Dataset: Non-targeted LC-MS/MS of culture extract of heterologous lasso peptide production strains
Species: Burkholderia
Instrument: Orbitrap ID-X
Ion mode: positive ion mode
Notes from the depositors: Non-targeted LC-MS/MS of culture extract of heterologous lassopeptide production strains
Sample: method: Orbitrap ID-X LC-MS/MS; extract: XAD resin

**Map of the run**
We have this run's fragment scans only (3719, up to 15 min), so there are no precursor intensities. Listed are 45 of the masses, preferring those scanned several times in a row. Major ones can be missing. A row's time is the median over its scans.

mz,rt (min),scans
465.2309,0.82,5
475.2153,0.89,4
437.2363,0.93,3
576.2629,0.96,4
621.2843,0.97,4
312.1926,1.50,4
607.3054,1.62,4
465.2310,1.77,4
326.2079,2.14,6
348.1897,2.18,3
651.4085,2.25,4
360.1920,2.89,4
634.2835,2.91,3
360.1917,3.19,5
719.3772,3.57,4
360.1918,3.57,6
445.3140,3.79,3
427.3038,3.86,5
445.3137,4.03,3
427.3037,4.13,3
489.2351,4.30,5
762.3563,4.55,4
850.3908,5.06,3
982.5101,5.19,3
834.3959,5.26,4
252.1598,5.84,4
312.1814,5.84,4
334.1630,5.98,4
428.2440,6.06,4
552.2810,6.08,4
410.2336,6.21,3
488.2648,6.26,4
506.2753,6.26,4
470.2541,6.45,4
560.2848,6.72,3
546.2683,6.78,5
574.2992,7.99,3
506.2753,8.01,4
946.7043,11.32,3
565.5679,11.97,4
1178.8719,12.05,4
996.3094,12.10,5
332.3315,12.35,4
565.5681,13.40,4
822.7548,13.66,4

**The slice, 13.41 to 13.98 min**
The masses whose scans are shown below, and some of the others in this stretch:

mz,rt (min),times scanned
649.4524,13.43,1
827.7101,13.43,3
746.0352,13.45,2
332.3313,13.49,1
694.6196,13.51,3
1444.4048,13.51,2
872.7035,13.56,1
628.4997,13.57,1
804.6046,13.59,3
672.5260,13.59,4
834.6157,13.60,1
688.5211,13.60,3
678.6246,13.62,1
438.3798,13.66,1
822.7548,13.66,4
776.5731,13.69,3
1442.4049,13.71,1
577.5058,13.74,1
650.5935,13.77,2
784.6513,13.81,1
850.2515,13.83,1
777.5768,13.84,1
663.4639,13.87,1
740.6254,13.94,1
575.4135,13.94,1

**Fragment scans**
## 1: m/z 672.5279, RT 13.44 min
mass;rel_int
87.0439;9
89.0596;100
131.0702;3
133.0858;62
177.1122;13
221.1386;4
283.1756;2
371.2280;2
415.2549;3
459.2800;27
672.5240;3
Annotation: Ion C34H74NO11+, likely [M+NH4]+ of C34H70O11; structure open. Confidence 0.93. Class: Organooxygen compounds.
Structure candidates for C34H70O11 [M+NH4]+, most likely first: CCCCCCCCCCCCCCOCCOCCOCCOCCOCCOCCOCCOCCOCCOCCO (0.28) | CCCCCCCCCCCCC(C)OCCOCCOCCOCCOCCOCCOCCOCCOCCOCCO (in silico) (0.05) | other (0.67)

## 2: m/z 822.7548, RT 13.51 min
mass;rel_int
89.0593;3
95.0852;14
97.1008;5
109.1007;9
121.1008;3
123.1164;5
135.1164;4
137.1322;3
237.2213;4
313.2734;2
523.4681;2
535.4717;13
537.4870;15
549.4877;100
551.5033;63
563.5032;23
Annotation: Level 3: TG 48:1 | C51H96O6 | [M+NH4]+.

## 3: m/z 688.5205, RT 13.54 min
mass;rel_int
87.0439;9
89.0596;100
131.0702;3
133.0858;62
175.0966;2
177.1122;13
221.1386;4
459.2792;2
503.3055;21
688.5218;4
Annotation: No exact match. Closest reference: Polidocanol, CCCCCCCCCCCCOCCOCCOCCOCCOCCOCCOCCOCCOCCO ([M+NH4]+ 600.4681), shifted by +88.0524 (+C4H8O2). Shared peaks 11, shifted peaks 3. Likely C34H70O12, observed as [M+NH4]+. The scaffold is a hypothesis.

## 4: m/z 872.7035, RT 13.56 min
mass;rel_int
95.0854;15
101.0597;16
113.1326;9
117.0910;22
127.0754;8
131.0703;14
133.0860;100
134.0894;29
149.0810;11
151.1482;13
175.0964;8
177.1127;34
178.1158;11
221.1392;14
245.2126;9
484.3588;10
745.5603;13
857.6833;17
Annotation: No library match. Formula: undetermined. Fragments with one fitting formula: 151.1482 C11H19+, 131.0703 C6H11O3+, 117.0910 C6H13O2+, 101.0597 C5H9O2+, 95.0854 C7H11+.

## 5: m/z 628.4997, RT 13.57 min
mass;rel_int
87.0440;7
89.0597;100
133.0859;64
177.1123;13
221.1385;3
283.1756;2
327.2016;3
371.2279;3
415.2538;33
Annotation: Tentatively CCCCCCCCCCCCCCOCCOCCOCCOCCOCCOCCOCCOCCOCCO or a related isomer (C32H66O10, [M+NH4]+). Confidence 0.66. Class: Organooxygen compounds.

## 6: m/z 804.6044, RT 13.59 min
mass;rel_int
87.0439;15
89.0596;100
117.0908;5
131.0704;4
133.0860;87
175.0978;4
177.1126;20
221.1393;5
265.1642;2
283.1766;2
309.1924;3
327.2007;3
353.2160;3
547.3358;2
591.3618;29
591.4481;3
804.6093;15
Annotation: Assigned product ions: 221.1393 C10H21O5+, 177.1126 C8H17O4+, 131.0704 C6H11O3+, 117.0908 C6H13O2+, 89.0596 C4H9O2+, 87.0439 C4H7O2+. Tentative composition C40H86NO14+. Confidence 0.50. Class: Organooxygen compounds.
Structure candidates for C40H82O14 [M+NH4]+, most likely first: CCCCCCCCCCCCCCOCCOCCOCCOCCOCCOCCOCCOCCOCCOCCOCCOCCOCCO (0.42) | other (0.58)

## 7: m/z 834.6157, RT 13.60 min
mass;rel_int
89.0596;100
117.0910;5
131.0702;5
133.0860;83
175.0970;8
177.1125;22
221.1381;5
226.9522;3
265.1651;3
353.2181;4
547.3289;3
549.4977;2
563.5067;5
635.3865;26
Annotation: Ion C41H88NO15+, likely [M+NH4]+ of C41H84O15; structure open. Confidence 0.75. Class: Organooxygen compounds. A better scan would help confirm this.
Structure candidates for C41H84O15 [M+NH4]+, most likely first: CCCCCCCCCCCCCOCCOCCOCCOCCOCCOCCOCCOCCOCCOCCOCCOCCOCCOCCO (0.35) | CC(C)CCCCCCCCCCOCCOCCOCCOCCOCCOCCOCCOCCOCCOCCOCCOCCOCCOCCO (0.03) | other (0.62)

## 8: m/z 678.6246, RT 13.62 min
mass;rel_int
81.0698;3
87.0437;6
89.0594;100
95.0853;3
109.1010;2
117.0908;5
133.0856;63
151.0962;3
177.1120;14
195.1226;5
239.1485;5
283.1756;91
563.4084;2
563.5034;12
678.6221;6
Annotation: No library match. Formula: undetermined. Fragments with one fitting formula: 89.0594 C4H9O2+, 87.0437 C4H7O2+. Possible markers: 89.0594 (polyethylene glycol unit).

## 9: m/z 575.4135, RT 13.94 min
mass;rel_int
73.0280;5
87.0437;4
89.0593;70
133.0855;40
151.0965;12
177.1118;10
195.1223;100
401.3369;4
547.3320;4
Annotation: Ion C29H60NaO9+, likely [M+Na]+ of C29H60O9; structure open. Confidence 0.88. Class: Organooxygen compounds. Another ion of the same compound would help confirm this.

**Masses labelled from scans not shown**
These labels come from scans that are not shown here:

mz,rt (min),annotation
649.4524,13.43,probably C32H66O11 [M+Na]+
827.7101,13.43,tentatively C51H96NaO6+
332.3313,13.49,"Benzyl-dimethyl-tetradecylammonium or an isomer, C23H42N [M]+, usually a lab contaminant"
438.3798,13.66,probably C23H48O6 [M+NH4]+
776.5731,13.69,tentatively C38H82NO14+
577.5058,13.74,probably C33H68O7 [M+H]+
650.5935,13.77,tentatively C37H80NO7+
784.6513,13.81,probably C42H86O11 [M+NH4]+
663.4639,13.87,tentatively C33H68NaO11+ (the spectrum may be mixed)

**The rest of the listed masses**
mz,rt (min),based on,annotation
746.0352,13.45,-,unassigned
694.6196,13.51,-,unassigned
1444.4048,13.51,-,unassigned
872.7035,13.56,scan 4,unassigned
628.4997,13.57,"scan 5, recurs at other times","tentatively CCCCCCCCCCCCCCOCCOCCOCCOCCOCCOCCOCCOCCOCCO or an isomer, C32H66O10 [M+NH4]+, usually a lab contaminant (perhaps background, or a peak's tail)"
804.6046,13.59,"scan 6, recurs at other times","tentatively C40H86NO14+ (perhaps background, or a peak's tail)"
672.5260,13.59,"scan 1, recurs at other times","probably C34H70O11 [M+NH4]+ (perhaps background, or a peak's tail)"
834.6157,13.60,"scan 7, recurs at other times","probably C41H84O15 [M+NH4]+ (perhaps background, or a peak's tail)"
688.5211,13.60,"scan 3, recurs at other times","probably C34H70O12 [M+NH4]+ (perhaps background, or a peak's tail)"
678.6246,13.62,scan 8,unassigned
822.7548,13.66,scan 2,"TG 48:1, C51H96O6 [M+NH4]+"
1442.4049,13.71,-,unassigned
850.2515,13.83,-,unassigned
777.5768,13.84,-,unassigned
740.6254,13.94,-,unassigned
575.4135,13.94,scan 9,probably C29H60O9 [M+Na]+